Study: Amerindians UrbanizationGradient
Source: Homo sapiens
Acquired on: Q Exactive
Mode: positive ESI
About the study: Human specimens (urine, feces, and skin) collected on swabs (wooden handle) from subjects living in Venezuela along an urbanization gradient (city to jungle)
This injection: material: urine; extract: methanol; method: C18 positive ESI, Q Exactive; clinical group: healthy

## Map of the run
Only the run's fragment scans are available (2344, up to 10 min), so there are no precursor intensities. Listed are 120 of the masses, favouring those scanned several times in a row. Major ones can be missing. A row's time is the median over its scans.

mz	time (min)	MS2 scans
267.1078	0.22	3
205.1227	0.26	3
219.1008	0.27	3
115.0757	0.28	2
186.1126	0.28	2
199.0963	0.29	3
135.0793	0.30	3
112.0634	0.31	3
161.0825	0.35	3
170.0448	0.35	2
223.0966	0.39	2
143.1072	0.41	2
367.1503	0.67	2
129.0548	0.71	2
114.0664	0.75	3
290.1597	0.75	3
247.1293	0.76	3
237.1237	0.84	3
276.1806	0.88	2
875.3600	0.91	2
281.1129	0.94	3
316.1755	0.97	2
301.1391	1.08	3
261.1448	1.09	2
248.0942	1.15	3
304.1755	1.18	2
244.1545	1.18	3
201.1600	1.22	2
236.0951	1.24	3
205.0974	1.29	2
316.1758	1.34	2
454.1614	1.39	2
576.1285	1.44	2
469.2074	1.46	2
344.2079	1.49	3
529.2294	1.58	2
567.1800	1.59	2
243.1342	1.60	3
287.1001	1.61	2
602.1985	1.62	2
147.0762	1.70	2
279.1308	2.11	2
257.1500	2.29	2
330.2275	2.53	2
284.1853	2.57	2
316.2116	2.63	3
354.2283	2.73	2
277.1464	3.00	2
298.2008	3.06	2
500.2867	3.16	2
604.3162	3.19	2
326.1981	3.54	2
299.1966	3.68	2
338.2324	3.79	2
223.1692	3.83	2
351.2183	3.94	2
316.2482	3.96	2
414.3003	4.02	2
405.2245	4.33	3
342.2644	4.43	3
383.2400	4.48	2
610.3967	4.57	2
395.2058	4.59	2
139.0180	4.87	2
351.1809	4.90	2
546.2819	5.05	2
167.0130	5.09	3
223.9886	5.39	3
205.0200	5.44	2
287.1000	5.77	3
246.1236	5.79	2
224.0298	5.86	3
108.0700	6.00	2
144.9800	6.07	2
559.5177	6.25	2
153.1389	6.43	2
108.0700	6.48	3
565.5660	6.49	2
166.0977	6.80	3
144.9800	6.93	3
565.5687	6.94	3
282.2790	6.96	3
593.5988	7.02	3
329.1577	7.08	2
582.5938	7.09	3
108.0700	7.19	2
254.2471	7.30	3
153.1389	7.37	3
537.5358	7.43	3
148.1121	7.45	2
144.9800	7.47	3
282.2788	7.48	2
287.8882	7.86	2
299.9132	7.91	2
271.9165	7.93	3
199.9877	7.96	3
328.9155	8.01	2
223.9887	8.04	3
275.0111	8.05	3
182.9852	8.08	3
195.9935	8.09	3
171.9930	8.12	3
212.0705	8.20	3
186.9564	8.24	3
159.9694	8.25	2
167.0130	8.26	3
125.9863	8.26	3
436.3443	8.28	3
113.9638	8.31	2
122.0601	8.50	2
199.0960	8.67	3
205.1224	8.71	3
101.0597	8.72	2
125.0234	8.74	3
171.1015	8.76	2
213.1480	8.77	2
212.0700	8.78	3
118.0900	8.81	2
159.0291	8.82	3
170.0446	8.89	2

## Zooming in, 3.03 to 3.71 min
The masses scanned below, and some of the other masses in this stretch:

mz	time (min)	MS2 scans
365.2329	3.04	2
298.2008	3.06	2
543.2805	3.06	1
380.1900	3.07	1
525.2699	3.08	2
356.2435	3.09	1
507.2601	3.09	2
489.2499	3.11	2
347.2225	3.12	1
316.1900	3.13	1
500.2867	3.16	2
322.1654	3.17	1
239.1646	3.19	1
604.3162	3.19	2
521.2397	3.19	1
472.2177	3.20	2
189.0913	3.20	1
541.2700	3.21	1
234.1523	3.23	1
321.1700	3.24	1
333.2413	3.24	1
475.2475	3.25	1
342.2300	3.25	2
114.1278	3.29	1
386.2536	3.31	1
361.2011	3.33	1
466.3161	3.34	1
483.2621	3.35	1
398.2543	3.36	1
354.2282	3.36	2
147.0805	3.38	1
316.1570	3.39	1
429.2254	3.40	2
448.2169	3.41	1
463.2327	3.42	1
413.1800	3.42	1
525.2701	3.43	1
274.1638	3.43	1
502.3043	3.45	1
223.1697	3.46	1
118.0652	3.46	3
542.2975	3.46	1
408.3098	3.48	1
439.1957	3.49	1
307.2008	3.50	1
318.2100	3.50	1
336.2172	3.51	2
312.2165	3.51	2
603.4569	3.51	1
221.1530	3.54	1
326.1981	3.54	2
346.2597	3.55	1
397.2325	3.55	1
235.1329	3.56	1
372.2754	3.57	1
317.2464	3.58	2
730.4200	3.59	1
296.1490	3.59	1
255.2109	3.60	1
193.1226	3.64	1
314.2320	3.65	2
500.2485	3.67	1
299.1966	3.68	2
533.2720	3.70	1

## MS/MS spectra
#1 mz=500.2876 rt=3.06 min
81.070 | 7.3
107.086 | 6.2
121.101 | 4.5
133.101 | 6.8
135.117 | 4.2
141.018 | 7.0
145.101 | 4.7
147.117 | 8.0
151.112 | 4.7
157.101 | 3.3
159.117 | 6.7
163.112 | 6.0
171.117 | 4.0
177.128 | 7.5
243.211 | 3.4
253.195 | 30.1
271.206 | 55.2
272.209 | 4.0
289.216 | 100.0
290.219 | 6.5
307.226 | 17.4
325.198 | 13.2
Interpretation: Ion C25H42NO9+, likely [M+NH4]+ of C25H38O9; structure open. This scan alone may not settle the call.
Peak assignments: 81.070 C6H9+ | 107.086 C8H11+ | 121.101 C9H13+ | 133.101 C10H13+ | 135.117 C10H15+ | 141.018 C6H5O4+ | 145.101 C11H13+ | 147.117 C11H15+ | 151.112 C10H15O+ | 159.117 C12H15+ | 163.112 C11H15O+ | 177.128 C12H17O+ | 253.195 C19H25+ | 271.206 C19H27O+ | 289.216 C19H29O2+ | 307.226 C19H31O3+ (C6H11NO6 lost)
Ranked candidates for C25H38O9 [M+NH4]+: 11-beta-hydroxyandrosterone-3-glucuronide, CC12CC(O)C3C(CCC4CC(OC5OC(C(=O)O)C(O)C(O)C5O)CCC43C)C1CCC2=O 30% | CC12CCC3C(CCC4CC(OC5OC(C(=O)O)C(O)C(O)C5O)CC(O)C43C)C1CCC2=O 5% | other 65%

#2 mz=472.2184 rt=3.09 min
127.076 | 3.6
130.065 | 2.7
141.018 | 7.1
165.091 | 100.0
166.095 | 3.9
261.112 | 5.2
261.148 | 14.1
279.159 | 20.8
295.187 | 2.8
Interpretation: Likely alpha-CEHC glucuronide, Cc1c(C)c2c(c(C)c1OC1OC(C(=O)O)C(O)C(O)C1O)CCC(C)(CCC(=O)O)O2 or a close isomer (C22H30O10, [M+NH4]+).
Peak assignments: 141.018 C6H5O4+ | 165.091 C10H13O2+ | 261.112 C15H17O4+ | 261.148 C16H21O3+ | 279.159 C16H23O4+ (C6H11NO6 lost)
Ranked candidates for C22H30O10 [M+NH4]+: alpha-CEHC glucuronide, Cc1c(C)c2c(c(C)c1OC1OC(C(=O)O)C(O)C(O)C1O)CCC(C)(CCC(=O)O)O2 36% | other 64%

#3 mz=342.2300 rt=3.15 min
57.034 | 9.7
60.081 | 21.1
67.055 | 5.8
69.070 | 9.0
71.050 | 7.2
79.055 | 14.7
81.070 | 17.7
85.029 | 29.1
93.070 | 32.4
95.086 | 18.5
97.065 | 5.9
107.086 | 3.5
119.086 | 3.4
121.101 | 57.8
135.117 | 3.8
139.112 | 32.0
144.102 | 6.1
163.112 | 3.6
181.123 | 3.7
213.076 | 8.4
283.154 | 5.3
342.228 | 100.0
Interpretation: Fragments with one fitting formula: 139.112 C9H15O+, 135.117 C10H15+, 121.101 C9H13+, 119.086 C9H11+, 107.086 C8H11+, 97.065 C6H9O+, 95.086 C7H11+, 93.070 C7H9+, 85.029 C4H5O2+, 81.070 C6H9+, 79.055 C6H7+, 71.050 C4H7O+, 69.070 C5H9+, 67.055 C5H7+, 60.081 C3H10N+, 57.034 C3H5O+. No formula scored well. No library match.

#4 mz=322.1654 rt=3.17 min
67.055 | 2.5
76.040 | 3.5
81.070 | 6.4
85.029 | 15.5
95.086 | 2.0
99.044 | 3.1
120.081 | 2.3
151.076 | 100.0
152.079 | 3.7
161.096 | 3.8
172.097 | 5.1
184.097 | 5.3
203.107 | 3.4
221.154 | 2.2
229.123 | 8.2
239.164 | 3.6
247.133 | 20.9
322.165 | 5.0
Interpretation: Ion formula C17H24NO5+; adduct and structure open.
Peak assignments: 81.070 C6H9+ | 85.029 C4H5O2+ | 151.076 C9H11O2+ (C8H13NO3 lost) | 172.097 C8H14NO3+ (C9H10O2 lost) | 184.097 C9H14NO3+ (C8H10O2 lost) | 229.123 C15H17O2+ (C2H7NO3 lost) | 247.133 C15H19O3+ (C2H5NO2 lost) | 322.165 C17H24NO5+ precursor

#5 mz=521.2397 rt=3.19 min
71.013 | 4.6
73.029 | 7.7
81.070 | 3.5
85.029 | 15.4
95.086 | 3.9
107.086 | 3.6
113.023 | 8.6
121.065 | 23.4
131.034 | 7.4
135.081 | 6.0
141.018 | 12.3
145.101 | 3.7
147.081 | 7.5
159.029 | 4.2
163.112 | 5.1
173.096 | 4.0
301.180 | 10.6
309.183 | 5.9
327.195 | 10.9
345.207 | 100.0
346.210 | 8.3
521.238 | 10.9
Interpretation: Ion C27H37O10+, likely [M+H]+ of C27H36O10; structure open. Class: Steroids and steroid derivatives.
Peak assignments: 71.013 C3H3O2+ | 73.029 C3H5O2+ | 85.029 C4H5O2+ | 113.023 C5H5O3+ | 121.065 C8H9O+ | 131.034 C5H7O4+ | 135.081 C9H11O+ | 141.018 C6H5O4+ | 147.081 C10H11O+ | 159.029 C6H7O5+ | 163.112 C11H15O+ | 173.096 C12H13O+ | 301.180 C19H25O3+ | 327.195 C21H27O3+ (C6H10O7 lost) | 345.207 C21H29O4+ (C6H8O6 lost) | 521.238 C27H37O10+ precursor
Ranked candidates for C27H36O10 [M+H]+: CC12CCC(=O)C=C1CCC1C2C(=O)CC2(C)C(C(=O)COC3OC(C(=O)O)C(O)C(O)C3O)CCC12 (in silico) 9% | CC12CCC(=O)C=C1C(=O)CC1C2CCC2(C)C(C(=O)COC3OC(C(=O)O)C(O)C(O)C3O)CCC12 3% | CC12CCC(=O)C=C1CCC1C2C(=O)CC2(C)C(C(=O)COC(=O)C(O)C(O)C(O)C(O)C=O)CCC12 (in silico) 3% | other 85%

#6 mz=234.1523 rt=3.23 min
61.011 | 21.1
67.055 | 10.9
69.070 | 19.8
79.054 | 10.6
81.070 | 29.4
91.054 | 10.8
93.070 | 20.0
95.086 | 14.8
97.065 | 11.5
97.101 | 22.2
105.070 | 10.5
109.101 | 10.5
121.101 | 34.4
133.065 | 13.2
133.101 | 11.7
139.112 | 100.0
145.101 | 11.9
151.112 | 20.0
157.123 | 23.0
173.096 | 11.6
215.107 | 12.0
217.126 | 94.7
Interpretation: Best ion formula, uncertain: C11H24NO2S+.
Peak assignments: 61.011 C2H5S+ (C9H19NO2 lost) | 67.055 C5H7+ | 69.070 C5H9+ (C6H15NO2S lost) | 79.054 C6H7+ | 81.070 C6H9+ | 91.054 C7H7+ | 93.070 C7H9+ | 95.086 C7H11+ | 97.065 C6H9O+ | 97.101 C7H13+ (C4H11NO2S lost) | 105.070 C8H9+ | 109.101 C8H13+ | 121.101 C9H13+ | 133.101 C10H13+ | 139.112 C9H15O+ | 151.112 C10H15O+ | 157.123 C9H17O2+ (C2H7NS lost) | 217.126 C11H21O2S+ (NH3 lost)

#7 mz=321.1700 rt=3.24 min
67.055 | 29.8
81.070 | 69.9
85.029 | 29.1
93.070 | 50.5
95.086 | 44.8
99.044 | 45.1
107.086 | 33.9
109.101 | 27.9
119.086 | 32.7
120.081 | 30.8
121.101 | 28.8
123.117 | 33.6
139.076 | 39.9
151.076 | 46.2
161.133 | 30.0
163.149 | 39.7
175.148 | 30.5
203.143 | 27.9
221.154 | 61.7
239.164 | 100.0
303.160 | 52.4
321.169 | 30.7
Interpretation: Ion C18H25O5+; neutral C18H24O5, RDBE 7; structure open.
Peak assignments: 67.055 C5H7+ | 81.070 C6H9+ | 85.029 C4H5O2+ | 93.070 C7H9+ | 95.086 C7H11+ | 99.044 C5H7O2+ | 107.086 C8H11+ | 109.101 C8H13+ | 119.086 C9H11+ | 121.101 C9H13+ | 123.117 C9H15+ (C9H10O5 lost) | 139.076 C8H11O2+ (C10H14O3 lost) | 151.076 C9H11O2+ (C9H14O3 lost) | 161.133 C12H17+ (C6H8O5 lost) | 163.149 C12H19+ (C6H6O5 lost) | 175.148 C13H19+ (C5H6O5 lost) | 203.143 C14H19O+ (C4H6O4 lost) | 221.154 C14H21O2+ (C4H4O3 lost) | 239.164 C14H23O3+ (C4H2O2 lost) | 303.160 C18H23O4+ (H2O lost) | 321.169 C18H25O5+ precursor

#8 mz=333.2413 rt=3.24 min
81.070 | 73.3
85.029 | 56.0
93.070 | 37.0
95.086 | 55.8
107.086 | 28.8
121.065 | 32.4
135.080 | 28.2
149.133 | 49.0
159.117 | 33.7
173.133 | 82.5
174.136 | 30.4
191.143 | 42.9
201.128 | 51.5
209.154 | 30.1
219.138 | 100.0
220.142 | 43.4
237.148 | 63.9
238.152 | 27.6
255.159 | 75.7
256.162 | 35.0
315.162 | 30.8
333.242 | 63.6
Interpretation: Ion C21H33O3+, likely [M+H]+ of C21H32O3; structure open.
Peak assignments: 81.070 C6H9+ | 85.029 C4H5O2+ | 93.070 C7H9+ | 95.086 C7H11+ | 107.086 C8H11+ | 121.065 C8H9O+ | 135.080 C9H11O+ (C12H22O2 lost) | 149.133 C11H17+ (C10H16O3 lost) | 159.117 C12H15+ (C9H18O3 lost) | 173.133 C13H17+ (C8H16O3 lost) | 191.143 C13H19O+ (C8H14O2 lost) | 201.128 C14H17O+ (C7H16O2 lost) | 209.154 C13H21O2+ (C8H12O lost) | 219.138 C14H19O2+ (C7H14O lost) | 237.148 C14H21O3+ (C7H12 lost) | 333.242 C21H33O3+ precursor
Ranked candidates for C21H32O3 [M+H]+: CC1=C2CCC3C(CCC4(C)C3CCC4(C)O)C2(CO)CCC1=O 8% | 5beta-dihydrodeoxycorticosterone, CC12CCC(=O)CC1CCC1C2CCC2(C)C(C(=O)CO)CCC12 6% | Alfaxalone, CC(=O)C1CCC2C3CCC4CC(O)CCC4(C)C3C(=O)CC12C 3% | other 83%

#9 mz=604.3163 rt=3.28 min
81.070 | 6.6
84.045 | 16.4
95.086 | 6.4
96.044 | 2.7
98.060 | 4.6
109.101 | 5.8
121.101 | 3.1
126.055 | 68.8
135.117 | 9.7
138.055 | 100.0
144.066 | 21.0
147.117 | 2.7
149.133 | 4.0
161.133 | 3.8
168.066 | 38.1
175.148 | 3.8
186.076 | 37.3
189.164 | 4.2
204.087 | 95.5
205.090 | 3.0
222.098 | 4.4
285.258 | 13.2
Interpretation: Fragments with one fitting formula: 168.066 C8H10NO3+, 144.066 C6H10NO3+, 138.055 C7H8NO2+, 135.117 C10H15+, 126.055 C6H8NO2+, 109.101 C8H13+, 95.086 C7H11+, 84.045 C4H6NO+, 81.070 C6H9+. Ranked ion formulas (unconfirmed): C29H50NO10S+ 0.44. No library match.

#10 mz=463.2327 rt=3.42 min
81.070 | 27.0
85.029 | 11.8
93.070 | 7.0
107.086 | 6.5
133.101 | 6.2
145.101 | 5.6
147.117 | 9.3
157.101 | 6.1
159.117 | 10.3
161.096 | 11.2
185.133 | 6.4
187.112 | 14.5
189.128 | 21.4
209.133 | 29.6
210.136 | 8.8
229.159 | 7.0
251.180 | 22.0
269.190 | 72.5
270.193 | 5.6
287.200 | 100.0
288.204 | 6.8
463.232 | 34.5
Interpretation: Ion C25H35O8+, likely [M+H]+ of C25H34O8; structure open.
Peak assignments: 81.070 C6H9+ | 85.029 C4H5O2+ | 93.070 C7H9+ | 107.086 C8H11+ | 133.101 C10H13+ | 145.101 C11H13+ | 147.117 C11H15+ | 157.101 C12H13+ | 159.117 C12H15+ | 161.096 C11H13O+ | 185.133 C14H17+ | 187.112 C13H15O+ | 189.128 C13H17O+ | 209.133 C16H17+ | 229.159 C16H21O+ | 251.180 C19H23+ | 269.190 C19H25O+ (C6H10O7 lost) | 287.200 C19H27O2+ (C6H8O6 lost) | 463.232 C25H35O8+ precursor
Ranked candidates for C25H34O8 [M+H]+: 6-dehydrotestosterone 17-glucosiduronic acid, CC12CCC(=O)C=C1C=CC1C2CCC2(C)C(OC3OC(C(=O)O)C(O)C(O)C3O)CCC12 7% | CC12CCC3C(CC=C4C=C(OC5OC(C(=O)O)C(O)C(O)C5O)CCC43C)C1CCC2=O 5% | other 88%

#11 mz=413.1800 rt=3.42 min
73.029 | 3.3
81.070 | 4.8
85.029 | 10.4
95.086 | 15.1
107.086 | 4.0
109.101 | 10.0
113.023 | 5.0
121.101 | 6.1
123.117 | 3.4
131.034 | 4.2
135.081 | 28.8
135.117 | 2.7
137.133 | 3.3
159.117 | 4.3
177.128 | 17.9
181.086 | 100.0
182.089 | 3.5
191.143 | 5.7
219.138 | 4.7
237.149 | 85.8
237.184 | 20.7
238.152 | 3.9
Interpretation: Precursor loses C6H8O6 to 237.149. Ranked ion formulas (unconfirmed): C20H29O9+ 0.79. The first would be C20H28O9 as [M+H]+. If C20H29O9+: assigned ions: 237.184 C15H25O2+, 237.149 C14H21O3+, 219.138 C14H19O2+, 191.143 C13H19O+, 181.086 C10H13O3+, 177.128 C12H17O+, 159.117 C12H15+, 135.081 C9H11O+, 131.034 C5H7O4+, 121.101 C9H13+, 113.023 C5H5O3+, 109.101 C8H13+, 107.086 C8H11+, 95.086 C7H11+, 85.029 C4H5O2+, 81.070 C6H9+. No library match.

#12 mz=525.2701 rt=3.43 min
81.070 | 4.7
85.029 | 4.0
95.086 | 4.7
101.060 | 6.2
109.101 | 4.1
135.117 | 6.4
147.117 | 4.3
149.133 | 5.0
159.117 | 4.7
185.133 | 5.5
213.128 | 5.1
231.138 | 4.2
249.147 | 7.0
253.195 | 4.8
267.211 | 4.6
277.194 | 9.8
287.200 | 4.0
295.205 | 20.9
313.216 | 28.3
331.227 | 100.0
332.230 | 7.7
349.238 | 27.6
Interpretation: Ion C27H41O10+, likely [M+H]+ of C27H40O10; structure open.
Peak assignments: 81.070 C6H9+ | 95.086 C7H11+ | 101.060 C5H9O2+ | 109.101 C8H13+ | 135.117 C10H15+ | 147.117 C11H15+ | 149.133 C11H17+ | 159.117 C12H15+ | 185.133 C14H17+ | 213.128 C15H17O+ | 231.138 C15H19O2+ | 253.195 C19H25+ | 267.211 C20H27+ | 277.194 C21H25+ | 295.205 C21H27O+ | 313.216 C21H29O2+ | 331.227 C21H31O3+ (C6H10O7 lost) | 349.238 C21H33O4+ (C6H8O6 lost)
Ranked candidates: CC12CC(=O)C3C(CCC4CC(OC5OC(C(=O)O)C(O)C(O)C5O)CCC43C)C1CCC2C(=O)CO as [M+H]+ 25% | CC12CC(=O)C3C(CCC4CC(O)CCC43C)C1CCC2C(=O)COC1OC(C(=O)O)C(O)C(O)C1O as [M+H]+ 9% | Cortolone-3-glucuronide, CC12CC(OC3OC(C(=O)O)C(O)C(O)C3O)CCC1CCC1C2C(=O)CC2(C)C1CCC2(O)C(O)CO as [M+H-H2O]+ 5% | other 61%

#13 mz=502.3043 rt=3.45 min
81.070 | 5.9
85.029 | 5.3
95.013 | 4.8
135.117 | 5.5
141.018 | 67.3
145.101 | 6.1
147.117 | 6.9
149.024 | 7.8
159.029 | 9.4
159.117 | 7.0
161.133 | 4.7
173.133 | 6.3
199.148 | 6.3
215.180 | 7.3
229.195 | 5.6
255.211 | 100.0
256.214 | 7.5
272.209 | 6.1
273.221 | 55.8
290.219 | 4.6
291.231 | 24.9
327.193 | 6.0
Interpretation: Ion C25H44NO9+, likely [M+NH4]+ of C25H40O9; structure open.
Peak assignments: 81.070 C6H9+ | 85.029 C4H5O2+ | 95.013 C5H3O2+ | 135.117 C10H15+ | 141.018 C6H5O4+ | 145.101 C11H13+ | 147.117 C11H15+ | 149.024 C8H5O3+ | 159.029 C6H7O5+ | 159.117 C12H15+ | 161.133 C12H17+ | 173.133 C13H17+ | 199.148 C15H19+ | 215.180 C16H23+ | 229.195 C17H25+ | 255.211 C19H27+ | 273.221 C19H29O+ | 291.231 C19H31O2+

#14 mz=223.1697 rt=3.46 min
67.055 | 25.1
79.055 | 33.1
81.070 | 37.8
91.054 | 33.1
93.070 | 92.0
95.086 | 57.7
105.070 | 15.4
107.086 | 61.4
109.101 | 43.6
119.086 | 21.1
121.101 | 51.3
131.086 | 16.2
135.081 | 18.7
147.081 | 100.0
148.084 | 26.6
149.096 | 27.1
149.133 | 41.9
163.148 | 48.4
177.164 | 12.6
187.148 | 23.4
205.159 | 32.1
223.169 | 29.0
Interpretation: Ion formula C14H23O2+; adduct and structure open.
Peak assignments: 67.055 C5H7+ (C9H16O2 lost) | 79.055 C6H7+ (C8H16O2 lost) | 81.070 C6H9+ (C8H14O2 lost) | 91.054 C7H7+ (C7H16O2 lost) | 93.070 C7H9+ (C7H14O2 lost) | 95.086 C7H11+ (C7H12O2 lost) | 105.070 C8H9+ (C6H14O2 lost) | 107.086 C8H11+ (C6H12O2 lost) | 109.101 C8H13+ (C6H10O2 lost) | 119.086 C9H11+ (C5H12O2 lost) | 121.101 C9H13+ (C5H10O2 lost) | 135.081 C9H11O+ (C5H12O lost) | 149.096 C10H13O+ (C4H10O lost) | 149.133 C11H17+ (C3H6O2 lost) | 163.148 C12H19+ (C2H4O2 lost) | 177.164 C13H21+ (CH2O2 lost) | 187.148 C14H19+ (2 H2O lost) | 205.159 C14H21O+ (H2O lost) | 223.169 C14H23O2+ precursor

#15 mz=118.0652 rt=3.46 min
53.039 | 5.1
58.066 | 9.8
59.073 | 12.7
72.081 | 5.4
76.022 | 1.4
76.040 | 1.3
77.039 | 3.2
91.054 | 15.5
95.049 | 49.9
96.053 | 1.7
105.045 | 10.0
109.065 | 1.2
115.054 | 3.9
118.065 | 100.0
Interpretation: Ion formula C8H8N+; adduct and structure open.

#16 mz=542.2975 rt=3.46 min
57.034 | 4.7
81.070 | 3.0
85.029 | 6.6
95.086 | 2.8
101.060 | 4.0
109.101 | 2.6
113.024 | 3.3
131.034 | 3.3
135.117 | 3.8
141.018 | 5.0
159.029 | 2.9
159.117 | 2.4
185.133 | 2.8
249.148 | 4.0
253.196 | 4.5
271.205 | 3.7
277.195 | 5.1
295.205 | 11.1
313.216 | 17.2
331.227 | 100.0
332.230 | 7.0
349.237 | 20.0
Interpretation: Elutes with scan 12, and the two masses fit one molecule, C27H40O10, as [M+H]+ there and [M+NH4]+ here. The ion is then C27H44NO10+.
Peak assignments: 57.034 C3H5O+ | 85.029 C4H5O2+ | 101.060 C5H9O2+ | 141.018 C6H5O4+ | 253.196 C19H25+ | 277.195 C21H25+ | 295.205 C21H27O+ | 313.216 C21H29O2+ | 331.227 C21H31O3+ | 349.237 C21H33O4+ (C6H11NO6 lost)
Ranked candidates for C27H40O10 [M+NH4]+: CC12CC(=O)C3C(CCC4CC(O)CCC43C)C1CCC2C(=O)COC1OC(C(=O)O)C(O)C(O)C1O 7% | CC12CC(=O)C3C(CCC4CC(OC5OC(C(=O)O)C(O)C(O)C5O)CCC43C)C1CCC2C(=O)CO 6% | other 87%

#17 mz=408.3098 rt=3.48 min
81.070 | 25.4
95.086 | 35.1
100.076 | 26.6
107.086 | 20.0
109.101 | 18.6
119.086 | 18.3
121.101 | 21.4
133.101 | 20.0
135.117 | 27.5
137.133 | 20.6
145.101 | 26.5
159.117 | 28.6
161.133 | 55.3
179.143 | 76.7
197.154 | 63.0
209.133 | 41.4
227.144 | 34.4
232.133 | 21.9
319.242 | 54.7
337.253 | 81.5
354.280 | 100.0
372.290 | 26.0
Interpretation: Ion C24H42NO4+, likely [M+H]+ of C24H41NO4; structure open.
Peak assignments: 81.070 C6H9+ | 95.086 C7H11+ | 100.076 C5H10NO+ | 107.086 C8H11+ | 109.101 C8H13+ | 119.086 C9H11+ | 121.101 C9H13+ | 133.101 C10H13+ | 135.117 C10H15+ | 137.133 C10H17+ | 145.101 C11H13+ | 159.117 C12H15+ | 161.133 C12H17+ | 179.143 C12H19O+ | 197.154 C12H21O2+ | 209.133 C16H17+ | 319.242 C24H31+ | 337.253 C24H33O+ | 354.280 C24H36NO+ (3 H2O lost) | 372.290 C24H38NO2+ (2 H2O lost)
Ranked candidates: CC(CCC(N)=O)C1CCC2C3C(O)CC4CC(O)CCC4(C)C3CC(O)C12C as [M+H]+ 25% | Apocholic acid, CC(CCC(=O)O)C1CCC2=C3CCC4CC(O)CCC4(C)C3CC(O)C21C as [M+NH4]+ 5% | 3a,7k-chenodeoxy-cholic-acid, CC(CCC(=O)O)C1CCC2C3C(=O)CC4CC(O)CCC4(C)C3CCC12C as [M+NH4]+ 4% | other 66%

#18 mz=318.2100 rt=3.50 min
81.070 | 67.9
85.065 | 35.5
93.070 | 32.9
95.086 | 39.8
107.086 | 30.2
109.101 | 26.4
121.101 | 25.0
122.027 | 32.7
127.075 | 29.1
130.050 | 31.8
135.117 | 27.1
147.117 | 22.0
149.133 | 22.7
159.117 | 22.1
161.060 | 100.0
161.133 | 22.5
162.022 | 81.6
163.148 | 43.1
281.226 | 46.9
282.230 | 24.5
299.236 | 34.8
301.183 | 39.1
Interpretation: Best ion formula, uncertain: C16H32NO3S+.
Peak assignments: 81.070 C6H9+ | 85.065 C5H9O+ | 93.070 C7H9+ | 95.086 C7H11+ | 107.086 C8H11+ | 109.101 C8H13+ | 121.101 C9H13+ | 122.027 C3H8NO2S+ (C13H24O lost) | 127.075 C7H11O2+ (C9H21NOS lost) | 130.050 C5H8NO3+ (C11H24S lost) | 135.117 C10H15+ | 147.117 C11H15+ | 149.133 C11H17+ | 159.117 C12H15+ | 161.133 C12H17+ | 162.022 C5H8NO3S+ (C11H24 lost) | 163.148 C12H19+ | 301.183 C16H29O3S+ (NH3 lost)

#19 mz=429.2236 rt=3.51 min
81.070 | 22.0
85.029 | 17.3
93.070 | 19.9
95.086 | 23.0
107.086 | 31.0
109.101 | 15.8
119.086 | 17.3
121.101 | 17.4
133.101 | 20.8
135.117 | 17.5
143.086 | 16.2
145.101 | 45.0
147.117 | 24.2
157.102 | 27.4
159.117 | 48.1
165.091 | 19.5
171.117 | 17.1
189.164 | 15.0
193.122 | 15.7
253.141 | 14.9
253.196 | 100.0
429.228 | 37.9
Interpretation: Ranked ion formulas (unconfirmed): C20H33N2O8+ 0.61. If C20H33N2O8+: fragments: 253.196 C19H25+, 193.122 C12H17O2+, 189.164 C14H21+, 171.117 C13H15+, 165.091 C10H13O2+, 159.117 C12H15+, 157.102 C12H13+, 147.117 C11H15+, 145.101 C11H13+, 143.086 C11H11+, 135.117 C10H15+, 133.101 C10H13+, 121.101 C9H13+, 119.086 C9H11+, 109.101 C8H13+, 107.086 C8H11+, 95.086 C7H11+, 93.070 C7H9+, 85.029 C4H5O2+, 81.070 C6H9+. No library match.

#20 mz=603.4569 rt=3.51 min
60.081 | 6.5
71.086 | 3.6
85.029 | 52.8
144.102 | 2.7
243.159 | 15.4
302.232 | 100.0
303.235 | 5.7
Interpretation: Ion formula C32H63N2O8+; adduct and structure open.
Peak assignments: 60.081 C3H10N+ | 85.029 C4H5O2+ | 243.159 C13H23O4+ | 302.232 C16H32NO4+

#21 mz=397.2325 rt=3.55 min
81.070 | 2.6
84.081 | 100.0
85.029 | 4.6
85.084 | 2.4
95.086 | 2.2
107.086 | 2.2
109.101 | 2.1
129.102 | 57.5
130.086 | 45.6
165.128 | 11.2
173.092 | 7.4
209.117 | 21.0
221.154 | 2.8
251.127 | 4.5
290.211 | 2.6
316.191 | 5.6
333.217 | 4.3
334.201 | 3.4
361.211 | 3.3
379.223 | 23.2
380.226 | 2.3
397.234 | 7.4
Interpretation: Ion C20H33N2O6+, likely [M+H]+ of C20H32N2O6; structure open.
Peak assignments: 84.081 C5H10N+ | 85.029 C4H5O2+ | 129.102 C6H13N2O+ | 130.086 C6H12NO2+ | 165.128 C11H17O+ | 173.092 C7H13N2O3+ | 209.117 C12H17O3+ (C8H16N2O3 lost) | 251.127 C14H19O4+ (C6H14N2O2 lost) | 316.191 C19H26NO3+ | 333.217 C19H29N2O3+ (CH2O2 + H2O lost) | 379.223 C20H31N2O5+ (H2O lost) | 397.234 C20H33N2O6+ precursor

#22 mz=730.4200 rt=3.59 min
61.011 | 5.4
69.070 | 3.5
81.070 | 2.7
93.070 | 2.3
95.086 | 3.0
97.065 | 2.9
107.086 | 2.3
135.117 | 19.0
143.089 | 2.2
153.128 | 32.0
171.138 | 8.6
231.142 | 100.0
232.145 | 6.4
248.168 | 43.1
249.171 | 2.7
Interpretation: Fragments with one fitting formula: 171.138 C10H19O2+, 153.128 C10H17O+, 135.117 C10H15+. No formula scored well. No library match.

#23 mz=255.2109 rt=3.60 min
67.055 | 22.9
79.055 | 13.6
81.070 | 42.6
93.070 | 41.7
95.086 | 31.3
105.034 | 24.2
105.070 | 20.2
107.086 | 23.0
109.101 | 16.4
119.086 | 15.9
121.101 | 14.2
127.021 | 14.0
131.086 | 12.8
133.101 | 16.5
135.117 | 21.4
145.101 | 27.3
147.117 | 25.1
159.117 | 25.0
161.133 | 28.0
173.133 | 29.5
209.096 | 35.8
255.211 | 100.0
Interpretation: Best ion formula, uncertain: C19H27+.
Peak assignments: 67.055 C5H7+ (C14H20 lost) | 79.055 C6H7+ (C13H20 lost) | 81.070 C6H9+ (C13H18 lost) | 93.070 C7H9+ (C12H18 lost) | 95.086 C7H11+ (C12H16 lost) | 105.070 C8H9+ (C11H18 lost) | 107.086 C8H11+ (C11H16 lost) | 109.101 C8H13+ (C11H14 lost) | 119.086 C9H11+ (C10H16 lost) | 121.101 C9H13+ (C10H14 lost) | 131.086 C10H11+ (C9H16 lost) | 133.101 C10H13+ (C9H14 lost) | 135.117 C10H15+ (C9H12 lost) | 145.101 C11H13+ (C8H14 lost) | 147.117 C11H15+ (C8H12 lost) | 159.117 C12H15+ (C7H12 lost) | 161.133 C12H17+ (C7H10 lost) | 173.133 C13H17+ (C6H10 lost) | 255.211 C19H27+ precursor
Ranked candidates for C19H30O2 [M+H-2H2O]+: CC12C=CCC1C1C(O)CC3CC(O)CCC3(C)C1CC2 8% | CC12CCC3C(CCC4CC(O)CCC43C)C1C=CC2O (in silico) 3% | other 89%

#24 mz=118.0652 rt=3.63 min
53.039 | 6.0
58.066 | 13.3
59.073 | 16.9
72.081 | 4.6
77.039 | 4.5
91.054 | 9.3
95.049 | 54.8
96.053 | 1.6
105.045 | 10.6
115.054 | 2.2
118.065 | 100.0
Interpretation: Best ion formula, uncertain: C8H8N+.

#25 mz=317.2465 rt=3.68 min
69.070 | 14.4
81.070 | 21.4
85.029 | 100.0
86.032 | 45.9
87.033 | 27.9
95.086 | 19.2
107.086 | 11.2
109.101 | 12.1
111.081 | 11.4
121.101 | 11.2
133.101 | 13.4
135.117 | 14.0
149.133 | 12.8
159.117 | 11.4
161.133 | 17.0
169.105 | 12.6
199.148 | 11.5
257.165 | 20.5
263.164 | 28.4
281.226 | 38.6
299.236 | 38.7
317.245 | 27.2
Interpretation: Tentatively pregnenolone, CC(=O)C1CCC2C3CC=C4CC(O)CCC4(C)C3CCC12C (C21H32O2, [M+H]+).
Peak assignments: 69.070 C5H9+ | 81.070 C6H9+ | 85.029 C4H5O2+ | 95.086 C7H11+ | 107.086 C8H11+ | 109.101 C8H13+ | 111.081 C7H11O+ | 121.101 C9H13+ (C12H20O2 lost) | 133.101 C10H13+ (C11H20O2 lost) | 135.117 C10H15+ (C11H18O2 lost) | 149.133 C11H17+ (C10H16O2 lost) | 159.117 C12H15+ (C9H18O2 lost) | 161.133 C12H17+ (C9H16O2 lost) | 199.148 C15H19+ (C6H14O2 lost) | 281.226 C21H29+ (2 H2O lost) | 299.236 C21H31O+ (H2O lost) | 317.245 C21H33O2+ precursor
Ranked candidates for C21H32O2 [M+H]+: pregnenolone, CC(=O)C1CCC2C3CC=C4CC(O)CCC4(C)C3CCC12C 54% | other 46%

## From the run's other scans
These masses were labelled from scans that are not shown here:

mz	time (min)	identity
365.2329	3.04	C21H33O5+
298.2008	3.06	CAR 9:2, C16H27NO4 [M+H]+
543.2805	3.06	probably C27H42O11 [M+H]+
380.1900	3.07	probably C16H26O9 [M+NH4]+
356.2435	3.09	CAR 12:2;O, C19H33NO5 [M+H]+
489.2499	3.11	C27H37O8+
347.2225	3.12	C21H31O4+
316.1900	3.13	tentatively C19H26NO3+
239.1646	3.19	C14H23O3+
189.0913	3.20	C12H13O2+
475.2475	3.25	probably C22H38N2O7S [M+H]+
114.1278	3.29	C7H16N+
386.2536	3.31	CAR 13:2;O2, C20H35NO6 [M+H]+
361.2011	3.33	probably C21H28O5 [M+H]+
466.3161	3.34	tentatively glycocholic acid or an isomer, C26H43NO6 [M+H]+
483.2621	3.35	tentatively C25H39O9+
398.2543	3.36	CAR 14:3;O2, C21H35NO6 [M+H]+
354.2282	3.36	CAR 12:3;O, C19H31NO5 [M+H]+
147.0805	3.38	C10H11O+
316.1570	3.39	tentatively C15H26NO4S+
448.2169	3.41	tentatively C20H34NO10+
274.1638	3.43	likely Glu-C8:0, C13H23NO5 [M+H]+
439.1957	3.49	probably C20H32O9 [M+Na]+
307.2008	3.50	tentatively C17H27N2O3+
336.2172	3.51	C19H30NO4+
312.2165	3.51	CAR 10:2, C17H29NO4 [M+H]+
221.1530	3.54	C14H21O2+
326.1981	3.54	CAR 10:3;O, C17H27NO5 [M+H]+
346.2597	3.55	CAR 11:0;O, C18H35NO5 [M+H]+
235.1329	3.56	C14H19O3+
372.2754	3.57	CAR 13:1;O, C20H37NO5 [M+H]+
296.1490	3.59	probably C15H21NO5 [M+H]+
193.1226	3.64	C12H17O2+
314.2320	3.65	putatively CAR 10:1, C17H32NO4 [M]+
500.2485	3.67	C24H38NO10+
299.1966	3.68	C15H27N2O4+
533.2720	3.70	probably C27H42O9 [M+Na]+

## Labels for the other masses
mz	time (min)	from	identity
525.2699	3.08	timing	probably [M+H-H2O]+ of the molecule that gives 543.2805 (C27H42O11)
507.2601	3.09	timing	probably [M+H-2H2O]+ of the molecule that gives 543.2805 (C27H42O11)
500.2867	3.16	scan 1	probably C25H38O9 [M+NH4]+
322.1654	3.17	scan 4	C17H24NO5+
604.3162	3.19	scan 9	unlabelled
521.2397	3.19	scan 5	probably C27H36O10 [M+H]+
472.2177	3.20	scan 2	likely alpha-CEHC glucuronide or an isomer, C22H30O10 [M+NH4]+
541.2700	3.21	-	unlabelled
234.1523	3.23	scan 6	tentatively C11H24NO2S+
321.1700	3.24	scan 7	C18H25O5+
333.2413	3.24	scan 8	probably C21H32O3 [M+H]+
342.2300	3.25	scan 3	unlabelled
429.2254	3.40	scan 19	unlabelled
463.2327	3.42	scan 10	probably C25H34O8 [M+H]+
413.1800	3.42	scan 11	unlabelled
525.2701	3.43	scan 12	probably C27H40O10 [M+H]+
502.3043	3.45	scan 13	probably C25H40O9 [M+NH4]+
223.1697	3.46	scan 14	C14H23O2+
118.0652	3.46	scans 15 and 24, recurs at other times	probably C8H8N+ (perhaps background, or a peak's tail)
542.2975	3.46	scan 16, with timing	probably [M+NH4]+ of the molecule that gives 525.2701 (C27H40O10)
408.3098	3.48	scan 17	probably C24H41NO4 [M+H]+
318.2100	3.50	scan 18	tentatively C16H32NO3S+
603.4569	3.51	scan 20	C32H63N2O8+
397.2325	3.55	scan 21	probably C20H32N2O6 [M+H]+
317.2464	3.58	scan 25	tentatively pregnenolone, C21H32O2 [M+H]+
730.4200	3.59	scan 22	unlabelled
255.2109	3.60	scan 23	tentatively C19H27+

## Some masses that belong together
- At 3.06 min, 3 masses probably come from one molecule, C27H42O11: 543.2805 [M+H]+, 525.2699 [M+H-H2O]+ and 507.2601 [M+H-2H2O]+.
- At 3.43 min, 2 masses probably come from one molecule, C27H40O10: 525.2701 [M+H]+ and 542.2975 [M+NH4]+.